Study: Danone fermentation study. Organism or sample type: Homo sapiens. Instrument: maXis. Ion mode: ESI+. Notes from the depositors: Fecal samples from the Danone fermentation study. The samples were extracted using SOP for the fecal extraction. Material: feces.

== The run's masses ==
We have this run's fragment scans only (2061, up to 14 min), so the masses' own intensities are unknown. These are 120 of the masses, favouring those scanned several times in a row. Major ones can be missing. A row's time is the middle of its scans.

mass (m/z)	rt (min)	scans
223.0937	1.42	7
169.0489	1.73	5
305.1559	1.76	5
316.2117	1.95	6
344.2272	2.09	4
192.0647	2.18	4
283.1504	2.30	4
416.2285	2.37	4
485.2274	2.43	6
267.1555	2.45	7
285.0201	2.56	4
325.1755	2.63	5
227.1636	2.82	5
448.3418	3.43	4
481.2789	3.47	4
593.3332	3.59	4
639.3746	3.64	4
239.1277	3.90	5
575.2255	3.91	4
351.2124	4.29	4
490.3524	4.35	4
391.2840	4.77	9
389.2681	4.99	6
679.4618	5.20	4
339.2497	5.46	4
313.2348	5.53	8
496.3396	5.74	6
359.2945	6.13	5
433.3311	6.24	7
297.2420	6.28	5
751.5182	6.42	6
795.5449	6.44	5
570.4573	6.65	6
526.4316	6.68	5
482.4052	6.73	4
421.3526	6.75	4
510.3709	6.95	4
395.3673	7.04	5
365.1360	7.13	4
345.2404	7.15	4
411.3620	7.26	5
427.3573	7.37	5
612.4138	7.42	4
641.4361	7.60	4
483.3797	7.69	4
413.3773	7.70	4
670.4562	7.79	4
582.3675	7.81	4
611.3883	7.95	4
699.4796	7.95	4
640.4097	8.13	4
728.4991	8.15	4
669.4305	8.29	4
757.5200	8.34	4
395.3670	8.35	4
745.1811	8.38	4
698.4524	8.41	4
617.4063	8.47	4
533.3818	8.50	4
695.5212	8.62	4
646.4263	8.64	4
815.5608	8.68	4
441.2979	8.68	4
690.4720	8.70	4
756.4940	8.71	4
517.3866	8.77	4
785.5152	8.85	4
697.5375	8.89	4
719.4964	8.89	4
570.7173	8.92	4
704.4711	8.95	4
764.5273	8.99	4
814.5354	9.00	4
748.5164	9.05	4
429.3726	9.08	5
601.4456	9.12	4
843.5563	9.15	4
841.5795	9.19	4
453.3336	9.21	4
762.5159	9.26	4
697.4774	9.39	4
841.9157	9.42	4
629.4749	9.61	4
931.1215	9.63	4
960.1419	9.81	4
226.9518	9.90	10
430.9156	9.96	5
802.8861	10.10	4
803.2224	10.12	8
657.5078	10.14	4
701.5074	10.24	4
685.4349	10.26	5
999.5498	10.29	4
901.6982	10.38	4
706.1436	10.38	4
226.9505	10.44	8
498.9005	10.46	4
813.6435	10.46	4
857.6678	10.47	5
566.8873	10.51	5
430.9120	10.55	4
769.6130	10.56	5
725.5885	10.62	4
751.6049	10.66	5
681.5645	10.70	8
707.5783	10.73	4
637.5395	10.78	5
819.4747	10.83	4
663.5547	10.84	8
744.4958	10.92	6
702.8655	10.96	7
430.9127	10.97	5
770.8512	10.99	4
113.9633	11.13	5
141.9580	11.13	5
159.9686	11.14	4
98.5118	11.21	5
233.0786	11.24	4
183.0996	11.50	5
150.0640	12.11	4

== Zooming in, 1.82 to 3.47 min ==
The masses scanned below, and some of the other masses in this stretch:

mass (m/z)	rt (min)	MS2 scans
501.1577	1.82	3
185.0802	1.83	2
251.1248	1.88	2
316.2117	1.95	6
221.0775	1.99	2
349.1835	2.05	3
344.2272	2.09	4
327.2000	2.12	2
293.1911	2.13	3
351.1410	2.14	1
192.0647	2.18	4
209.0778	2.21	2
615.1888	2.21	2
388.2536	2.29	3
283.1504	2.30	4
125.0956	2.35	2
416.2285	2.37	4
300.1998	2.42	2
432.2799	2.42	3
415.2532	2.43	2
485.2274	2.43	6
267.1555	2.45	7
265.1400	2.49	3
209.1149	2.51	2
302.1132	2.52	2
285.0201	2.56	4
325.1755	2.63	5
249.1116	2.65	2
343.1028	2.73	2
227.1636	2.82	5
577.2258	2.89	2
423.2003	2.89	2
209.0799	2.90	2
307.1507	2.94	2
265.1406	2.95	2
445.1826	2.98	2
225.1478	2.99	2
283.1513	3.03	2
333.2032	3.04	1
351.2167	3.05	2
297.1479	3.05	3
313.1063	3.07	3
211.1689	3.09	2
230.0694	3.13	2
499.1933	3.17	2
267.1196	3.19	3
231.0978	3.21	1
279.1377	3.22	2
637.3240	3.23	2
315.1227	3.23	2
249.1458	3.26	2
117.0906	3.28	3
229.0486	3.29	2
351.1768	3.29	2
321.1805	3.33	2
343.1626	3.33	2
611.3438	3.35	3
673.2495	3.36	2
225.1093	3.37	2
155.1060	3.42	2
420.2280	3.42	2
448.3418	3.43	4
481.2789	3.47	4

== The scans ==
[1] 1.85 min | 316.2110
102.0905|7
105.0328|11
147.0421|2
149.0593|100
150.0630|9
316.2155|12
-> Ion formula probably C16H30NO5+. A better scan would help confirm this. Confidence 0.75.
Annotated peaks: 149.0593 = C9H9O2+; 105.0328 = C7H5O+; 102.0905 = C5H12NO+

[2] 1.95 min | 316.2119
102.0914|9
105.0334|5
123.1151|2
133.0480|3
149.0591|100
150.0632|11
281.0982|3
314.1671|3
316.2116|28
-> Ion formula probably C16H30NO5+. A better scan would help confirm this. Confidence 0.87.
Annotated peaks: 316.2116 = C16H30NO5+ (precursor); 149.0591 = C9H9O2+; 105.0334 = C7H5O+; 102.0914 = C5H12NO+

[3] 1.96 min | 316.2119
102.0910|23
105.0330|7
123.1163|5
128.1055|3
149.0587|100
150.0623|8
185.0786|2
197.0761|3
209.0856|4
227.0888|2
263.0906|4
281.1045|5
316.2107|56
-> Likely formula C16H29NO5 ([M+H]+, ion C16H30NO5+). A better scan would help confirm this. Confidence 0.83.
Structure candidates for C16H29NO5 [M+H]+, most likely first: COC(=O)CCC(=O)OCCN1C(C)(C)CC(O)CC1(C)C (0.17); COC(=O)CCC(=O)OC1CC(C)(C)N(CCO)C(C)(C)C1 (in silico) (0.04); none of these (0.79)
Annotated peaks: 316.2107 = C16H30NO5+ (precursor); 149.0587 = C9H9O2+; 123.1163 = C9H15+; 105.0330 = C7H5O+; 102.0910 = C5H12NO+

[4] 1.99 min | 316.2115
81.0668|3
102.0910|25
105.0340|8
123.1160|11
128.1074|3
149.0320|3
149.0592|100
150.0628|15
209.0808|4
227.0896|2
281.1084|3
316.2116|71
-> Likely formula C16H29NO5 ([M+H]+, ion C16H30NO5+). A better scan would help confirm this. Confidence 0.83.
Structure candidates for C16H29NO5 [M+H]+, most likely first: COC(=O)CCC(=O)OCCN1C(C)(C)CC(O)CC1(C)C (0.17); COC(=O)CCC(=O)OC1CC(C)(C)N(CCO)C(C)(C)C1 (in silico) (0.04); none of these (0.79)
Annotated peaks: 316.2116 = C16H30NO5+ (precursor); 149.0592 = C9H9O2+; 123.1160 = C9H15+; 105.0340 = C7H5O+; 102.0910 = C5H12NO+

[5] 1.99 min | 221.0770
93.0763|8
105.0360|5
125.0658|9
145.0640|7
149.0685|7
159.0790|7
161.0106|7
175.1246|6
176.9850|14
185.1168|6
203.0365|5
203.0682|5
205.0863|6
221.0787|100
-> Ion formula probably C10H14NaO4+. A better scan would help confirm this.

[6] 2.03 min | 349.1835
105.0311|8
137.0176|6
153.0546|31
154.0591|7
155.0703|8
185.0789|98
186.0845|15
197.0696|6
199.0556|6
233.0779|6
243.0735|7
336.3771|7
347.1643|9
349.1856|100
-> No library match. Formula: undetermined. By mass alone: 155.0703 C8H11O3+, 153.0546 C8H9O3+.

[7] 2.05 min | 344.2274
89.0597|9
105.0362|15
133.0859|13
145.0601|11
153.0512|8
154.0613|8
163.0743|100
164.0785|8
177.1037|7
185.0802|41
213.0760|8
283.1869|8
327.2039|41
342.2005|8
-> [M+NH4]+ of C14H30O8; best candidate, uncertain: heptaethylene glycol, OCCOCCOCCOCCOCCOCCOCCO. A better scan would help confirm this. Confidence 0.52.
Structure candidates for C14H30O8 [M+NH4]+, most likely first: heptaethylene glycol, OCCOCCOCCOCCOCCOCCOCCO (0.52); none of these (0.48)
Annotated peaks: 185.0802 = C9H13O4+; 163.0743 = C10H11O2+; 133.0859 = C6H13O3+; 89.0597 = C4H9O2+

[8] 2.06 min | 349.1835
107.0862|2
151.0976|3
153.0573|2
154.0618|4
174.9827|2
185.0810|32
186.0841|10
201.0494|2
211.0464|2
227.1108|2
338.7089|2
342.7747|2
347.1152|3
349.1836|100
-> Appears at about the same time as scan 7, and together they fit one molecule, C14H30O8, as [M+NH4]+ there and [M+Na]+ here. [M+Na]+ of C14H30O8; best candidate, uncertain: heptaethylene glycol, OCCOCCOCCOCCOCCOCCOCCO. This ion alone may not settle the call. Confidence 0.53.
Annotated peaks: 349.1836 = C14H30NaO8+ (precursor); 227.1108 = C8H19O7+; 185.0810 = C9H13O4+; 154.0618 = C8H10O3+•; 107.0862 = C8H11+

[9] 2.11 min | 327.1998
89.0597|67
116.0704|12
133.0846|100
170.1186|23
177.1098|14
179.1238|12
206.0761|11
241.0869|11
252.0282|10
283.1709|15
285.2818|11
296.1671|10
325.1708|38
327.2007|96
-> Elutes with scan 7, and together they fit one molecule, C14H30O8, as [M+NH4]+ there and [M+H]+ here. [M+H]+ of C14H30O8; best candidate, uncertain: heptaethylene glycol, OCCOCCOCCOCCOCCOCCOCCO.

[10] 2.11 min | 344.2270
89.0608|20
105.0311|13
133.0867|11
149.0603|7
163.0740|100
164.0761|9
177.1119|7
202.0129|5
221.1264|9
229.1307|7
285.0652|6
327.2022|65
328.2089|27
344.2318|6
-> [M+NH4]+ of C14H30O8; best candidate, uncertain: heptaethylene glycol, OCCOCCOCCOCCOCCOCCOCCO. A better scan would help confirm this. Confidence 0.52.
Structure candidates for C14H30O8 [M+NH4]+, most likely first: heptaethylene glycol, OCCOCCOCCOCCOCCOCCOCCO (0.52); none of these (0.48)
Annotated peaks: 327.2022 = C14H31O8+ loss of NH3; 177.1119 = C8H17O4+; 163.0740 = C10H11O2+; 149.0603 = C9H9O2+

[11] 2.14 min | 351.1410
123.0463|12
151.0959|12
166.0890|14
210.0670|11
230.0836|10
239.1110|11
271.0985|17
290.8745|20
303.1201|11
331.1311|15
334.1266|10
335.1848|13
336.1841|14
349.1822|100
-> Ion formula probably C18H23O7+. A better scan would help confirm this. Much of the strong signal is not assigned to this ion.

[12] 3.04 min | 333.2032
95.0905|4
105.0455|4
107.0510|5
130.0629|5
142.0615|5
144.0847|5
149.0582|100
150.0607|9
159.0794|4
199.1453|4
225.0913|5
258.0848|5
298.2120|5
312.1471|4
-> Likely formula C20H28O4 ([M+H]+, ion C20H29O4+). A better scan would help confirm this. Confidence 0.71.
Annotated peaks: 159.0794 = C11H11O+; 149.0582 = C9H9O2+

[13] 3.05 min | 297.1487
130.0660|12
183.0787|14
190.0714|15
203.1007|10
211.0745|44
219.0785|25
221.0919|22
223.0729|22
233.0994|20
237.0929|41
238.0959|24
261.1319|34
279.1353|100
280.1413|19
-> Composition C19H21O3+; not identified further. A better scan would help confirm this.

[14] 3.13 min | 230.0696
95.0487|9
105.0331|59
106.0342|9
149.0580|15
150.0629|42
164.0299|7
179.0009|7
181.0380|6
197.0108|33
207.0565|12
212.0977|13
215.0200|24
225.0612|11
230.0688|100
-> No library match. Formula: undetermined.

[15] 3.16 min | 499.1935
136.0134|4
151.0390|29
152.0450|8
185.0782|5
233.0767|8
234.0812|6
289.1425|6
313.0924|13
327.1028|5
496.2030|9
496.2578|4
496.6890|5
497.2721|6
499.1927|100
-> Likely formula C25H32O9 ([M+Na]+, ion C25H32NaO9+). This ion alone may not settle the call. Confidence 0.80.
Annotated peaks: 499.1927 = C25H32NaO9+ (precursor); 313.0924 = C14H17O8+; 289.1425 = C17H21O4+; 233.0767 = C11H14NaO4+; 185.0782 = C7H14NaO4+; 151.0390 = C8H7O3+

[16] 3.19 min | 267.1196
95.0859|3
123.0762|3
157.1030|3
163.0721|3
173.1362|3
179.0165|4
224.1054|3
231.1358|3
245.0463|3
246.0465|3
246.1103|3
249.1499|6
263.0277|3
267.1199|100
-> Ion formula probably C12H20NaO5+. A better scan would help confirm this.

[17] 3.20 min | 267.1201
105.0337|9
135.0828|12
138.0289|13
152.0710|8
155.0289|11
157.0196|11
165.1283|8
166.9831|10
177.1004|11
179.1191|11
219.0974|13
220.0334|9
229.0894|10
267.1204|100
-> Ion formula probably C12H20NaO5+. A better scan would help confirm this.

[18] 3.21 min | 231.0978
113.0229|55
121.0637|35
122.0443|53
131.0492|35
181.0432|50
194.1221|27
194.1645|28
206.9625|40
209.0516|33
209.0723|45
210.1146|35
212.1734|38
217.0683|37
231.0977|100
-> Ion formula probably C12H16NaO3+. This ion alone may not settle the call. Much of the strong signal is not assigned to this ion.

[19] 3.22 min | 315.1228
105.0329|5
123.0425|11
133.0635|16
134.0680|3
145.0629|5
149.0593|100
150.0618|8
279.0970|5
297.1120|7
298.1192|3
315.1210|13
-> [M+H]+ of C18H18O5, probably Diethylene glycol dibenzoate, O=C(OCCOCCOC(=O)c1ccccc1)c1ccccc1. A better scan would help confirm this. Confidence 0.83.
Structure candidates for C18H18O5 [M+H]+, most likely first: Diethylene glycol dibenzoate, O=C(OCCOCCOC(=O)c1ccccc1)c1ccccc1 (0.83); none of these (0.17)
Annotated peaks: 315.1210 = C18H19O5+ (precursor); 297.1120 = C18H17O4+ loss of H2O; 149.0593 = C9H9O2+; 133.0635 = C9H9O+; 105.0329 = C7H5O+ benzoyl

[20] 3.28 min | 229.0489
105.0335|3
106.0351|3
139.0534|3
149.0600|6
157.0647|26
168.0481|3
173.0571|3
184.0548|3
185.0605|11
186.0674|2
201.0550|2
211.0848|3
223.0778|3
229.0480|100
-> Likely formula C13H8O4 ([M+H]+, ion C13H9O4+). Confidence 0.88.
Structure candidates for C13H8O4 [M+H]+, most likely first: Urolithin, O=c1oc2cc(O)ccc2c2ccc(O)cc12 (0.26); 4-methylpyrano[3,2-g]chromene-2,6-dione, Cc1cc(=O)oc2cc3occc(=O)c3cc12 (0.11); 4-methylpyrano[2,3-f]chromene-2,10-dione, Cc1cc(=O)oc2c1ccc1occc(=O)c12 (0.10); none of these (0.53)
Annotated peaks: 229.0480 = C13H9O4+ (precursor); 201.0550 = C12H9O3+ loss of CO; 157.0647 = C11H9O+ loss of C2O3; 139.0534 = C11H7+ loss of C2H2O4; 105.0335 = C7H5O+

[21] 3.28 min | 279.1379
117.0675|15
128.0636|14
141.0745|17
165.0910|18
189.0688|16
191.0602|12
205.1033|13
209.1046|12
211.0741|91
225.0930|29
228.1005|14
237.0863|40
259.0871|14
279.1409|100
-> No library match. Formula: undetermined. Losses from the precursor: C5H8 to 211.0741.

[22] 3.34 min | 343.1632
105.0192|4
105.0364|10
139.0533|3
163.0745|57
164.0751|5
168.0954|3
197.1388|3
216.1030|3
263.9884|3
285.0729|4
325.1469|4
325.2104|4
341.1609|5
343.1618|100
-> Ion formula probably C17H24N2NaO4+. A better scan would help confirm this. Confidence 0.79.
Annotated peaks: 343.1618 = C17H24N2NaO4+ (precursor); 163.0745 = C10H11O2+; 139.0533 = C11H7+

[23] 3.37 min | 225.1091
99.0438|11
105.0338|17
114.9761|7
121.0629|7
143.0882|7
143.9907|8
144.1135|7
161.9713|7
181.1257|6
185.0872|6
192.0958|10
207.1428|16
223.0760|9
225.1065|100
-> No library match. Formula: undetermined.

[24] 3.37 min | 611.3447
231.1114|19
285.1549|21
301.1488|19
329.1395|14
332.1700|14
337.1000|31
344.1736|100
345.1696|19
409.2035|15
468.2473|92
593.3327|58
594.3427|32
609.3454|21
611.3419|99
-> Likely formula C33H46N4O7 ([M+H]+, ion C33H47N4O7+). Confidence 0.85. Class: Tetrapyrroles and derivatives. A better scan would help confirm this.
Annotated peaks: 611.3419 = C33H47N4O7+ (precursor); 594.3427 = C33H46N4O6+•; 593.3327 = C33H45N4O6+ loss of H2O; 468.2473 = C26H34N3O5+; 344.1736 = C22H22N3O+; 337.1000 = C15H17N2O7+; 332.1700 = C15H26NO7+; 301.1488 = C12H21N4O5+; 285.1549 = C12H21N4O4+; 231.1114 = C13H15N2O2+

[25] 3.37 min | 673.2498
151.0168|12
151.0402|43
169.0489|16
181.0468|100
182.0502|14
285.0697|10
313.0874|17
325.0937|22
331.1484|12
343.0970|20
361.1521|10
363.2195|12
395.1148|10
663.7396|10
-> Ion formula probably C34H41O14+. A better scan would help confirm this.

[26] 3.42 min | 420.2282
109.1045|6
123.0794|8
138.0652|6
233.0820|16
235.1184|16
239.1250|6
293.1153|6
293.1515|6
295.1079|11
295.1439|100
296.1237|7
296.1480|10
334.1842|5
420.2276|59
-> Likely formula C25H29N3O3 ([M+H]+, ion C25H30N3O3+). Confidence 0.71.
Annotated peaks: 420.2276 = C25H30N3O3+ (precursor); 295.1439 = C18H19N2O2+; 295.1079 = C17H15N2O3+; 293.1153 = C19H17O3+; 235.1184 = C13H17NO3+•; 233.0820 = C16H11NO+•; 138.0652 = C6H8N3O+; 123.0794 = C8H11O+

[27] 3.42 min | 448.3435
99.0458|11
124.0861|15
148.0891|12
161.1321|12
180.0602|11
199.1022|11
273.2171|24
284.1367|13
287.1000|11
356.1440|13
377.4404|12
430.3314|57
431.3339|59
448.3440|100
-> Composition C27H46NO4+; not identified further. A better scan would help confirm this. Much of the strong signal is not assigned to this ion.

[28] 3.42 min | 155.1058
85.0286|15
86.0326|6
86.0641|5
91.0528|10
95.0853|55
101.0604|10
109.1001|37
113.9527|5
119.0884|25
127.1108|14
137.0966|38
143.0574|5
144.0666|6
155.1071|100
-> Likely formula C9H14O2 ([M+H]+, ion C9H15O2+). A better scan would help confirm this. Confidence 0.92.
Structure candidates for C9H14O2 [M+H]+, most likely first: Octahydrocoumarin, trans-(-)-, O=C1CCC2CCCCC2O1 (0.30); 5-pent-1-enyloxolan-2-one, CCCC=CC1CCC(=O)O1 (0.16); 5-(3-methylbut-1-enyl)oxolan-2-one, CC(C)C=CC1CCC(=O)O1 (0.04); 5-(2,2-dimethylcyclopropyl)oxolan-2-one, CC1(C)CC1C1CCC(=O)O1 (0.03); none of these (0.47)
Annotated peaks: 155.1071 = C9H15O2+ (precursor); 137.0966 = C9H13O+ loss of H2O; 127.1108 = C8H15O+ loss of CO; 109.1001 = C8H13+ loss of CH2O2; 101.0604 = C5H9O2+ loss of C4H6; 95.0853 = C7H11+ loss of C2H4O2; 85.0286 = C4H5O2+ loss of C5H10

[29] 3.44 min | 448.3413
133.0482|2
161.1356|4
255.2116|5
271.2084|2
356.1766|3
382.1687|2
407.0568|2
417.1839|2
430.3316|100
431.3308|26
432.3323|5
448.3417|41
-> Composition C27H46NO4+; not identified further. A better scan would help confirm this. Confidence 0.98.
Annotated peaks: 448.3417 = C27H46NO4+ (precursor); 430.3316 = C27H44NO3+ loss of H2O; 255.2116 = C19H27+

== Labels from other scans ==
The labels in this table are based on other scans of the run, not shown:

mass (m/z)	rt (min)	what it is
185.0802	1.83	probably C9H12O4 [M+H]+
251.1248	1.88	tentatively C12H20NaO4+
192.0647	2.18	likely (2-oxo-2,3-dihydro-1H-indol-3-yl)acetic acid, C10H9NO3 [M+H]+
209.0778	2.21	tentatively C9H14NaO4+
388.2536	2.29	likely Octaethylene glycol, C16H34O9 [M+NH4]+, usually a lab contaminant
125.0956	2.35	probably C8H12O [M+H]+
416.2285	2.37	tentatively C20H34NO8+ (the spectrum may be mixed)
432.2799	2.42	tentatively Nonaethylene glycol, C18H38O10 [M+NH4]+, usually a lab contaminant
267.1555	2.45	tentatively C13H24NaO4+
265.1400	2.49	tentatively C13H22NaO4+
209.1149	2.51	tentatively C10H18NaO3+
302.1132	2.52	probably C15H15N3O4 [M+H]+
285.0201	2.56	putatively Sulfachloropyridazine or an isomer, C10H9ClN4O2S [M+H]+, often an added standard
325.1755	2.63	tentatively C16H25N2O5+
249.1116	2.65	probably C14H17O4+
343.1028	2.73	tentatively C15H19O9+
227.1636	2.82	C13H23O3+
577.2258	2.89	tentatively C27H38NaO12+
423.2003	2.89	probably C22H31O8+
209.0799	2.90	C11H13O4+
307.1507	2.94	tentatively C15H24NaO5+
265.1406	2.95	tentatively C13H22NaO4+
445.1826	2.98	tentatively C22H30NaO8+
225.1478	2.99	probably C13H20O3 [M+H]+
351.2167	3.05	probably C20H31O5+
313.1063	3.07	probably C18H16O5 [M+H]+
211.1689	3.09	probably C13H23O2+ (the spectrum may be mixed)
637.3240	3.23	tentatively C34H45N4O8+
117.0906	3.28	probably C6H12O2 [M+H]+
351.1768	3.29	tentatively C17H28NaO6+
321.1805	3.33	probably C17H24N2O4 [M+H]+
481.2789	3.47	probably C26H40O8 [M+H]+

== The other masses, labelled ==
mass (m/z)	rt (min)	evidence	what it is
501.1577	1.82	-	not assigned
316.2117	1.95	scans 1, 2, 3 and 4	probably C16H29NO5 [M+H]+
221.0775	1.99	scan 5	tentatively C10H14NaO4+
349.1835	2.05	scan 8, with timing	probably [M+Na]+ of the molecule that gives 327.2000 (tentatively heptaethylene glycol), usually a lab contaminant
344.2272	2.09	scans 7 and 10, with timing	probably [M+NH4]+ of the molecule that gives 327.2000 (tentatively heptaethylene glycol), usually a lab contaminant
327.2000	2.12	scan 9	tentatively heptaethylene glycol, C14H30O8 [M+H]+, usually a lab contaminant
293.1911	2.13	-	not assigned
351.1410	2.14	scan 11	tentatively C18H23O7+ (the spectrum may be mixed)
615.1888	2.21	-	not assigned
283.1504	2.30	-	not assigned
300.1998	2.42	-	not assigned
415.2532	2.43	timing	probably [M+H]+ of the molecule that gives 432.2799 (tentatively Nonaethylene glycol), usually a lab contaminant
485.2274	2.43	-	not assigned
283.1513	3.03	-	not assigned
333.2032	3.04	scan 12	probably C20H28O4 [M+H]+
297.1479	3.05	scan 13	probably C19H21O3+
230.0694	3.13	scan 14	not assigned
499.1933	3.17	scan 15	probably C25H32O9 [M+Na]+
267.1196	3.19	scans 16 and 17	tentatively C12H20NaO5+
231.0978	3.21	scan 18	tentatively C12H16NaO3+ (the spectrum may be mixed)
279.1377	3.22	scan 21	not assigned
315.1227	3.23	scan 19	likely Diethylene glycol dibenzoate, C18H18O5 [M+H]+, usually a lab contaminant
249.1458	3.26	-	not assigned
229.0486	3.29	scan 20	probably C13H8O4 [M+H]+
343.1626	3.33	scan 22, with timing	probably [M+Na]+ of the molecule that gives 321.1805 (C17H24N2O4)
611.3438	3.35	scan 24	probably C33H46N4O7 [M+H]+
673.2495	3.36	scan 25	tentatively C34H41O14+
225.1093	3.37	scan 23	not assigned
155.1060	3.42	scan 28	probably C9H14O2 [M+H]+
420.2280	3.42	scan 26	probably C25H29N3O3 [M+H]+
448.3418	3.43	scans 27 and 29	probably C27H46NO4+ (the spectrum may be mixed)

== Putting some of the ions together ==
- At 2.12 min, 3 masses probably come from one molecule, tentatively heptaethylene glycol (C14H30O8), usually a lab contaminant: 327.2000 [M+H]+, 349.1835 [M+Na]+ and 344.2272 [M+NH4]+.
- At 2.42 min, 2 masses probably come from one molecule, tentatively Nonaethylene glycol (C18H38O10), usually a lab contaminant: 432.2799 [M+NH4]+ and 415.2532 [M+H]+.
- At 3.33 min, 2 masses probably come from one molecule, C17H24N2O4: 321.1805 [M+H]+ and 343.1626 [M+Na]+.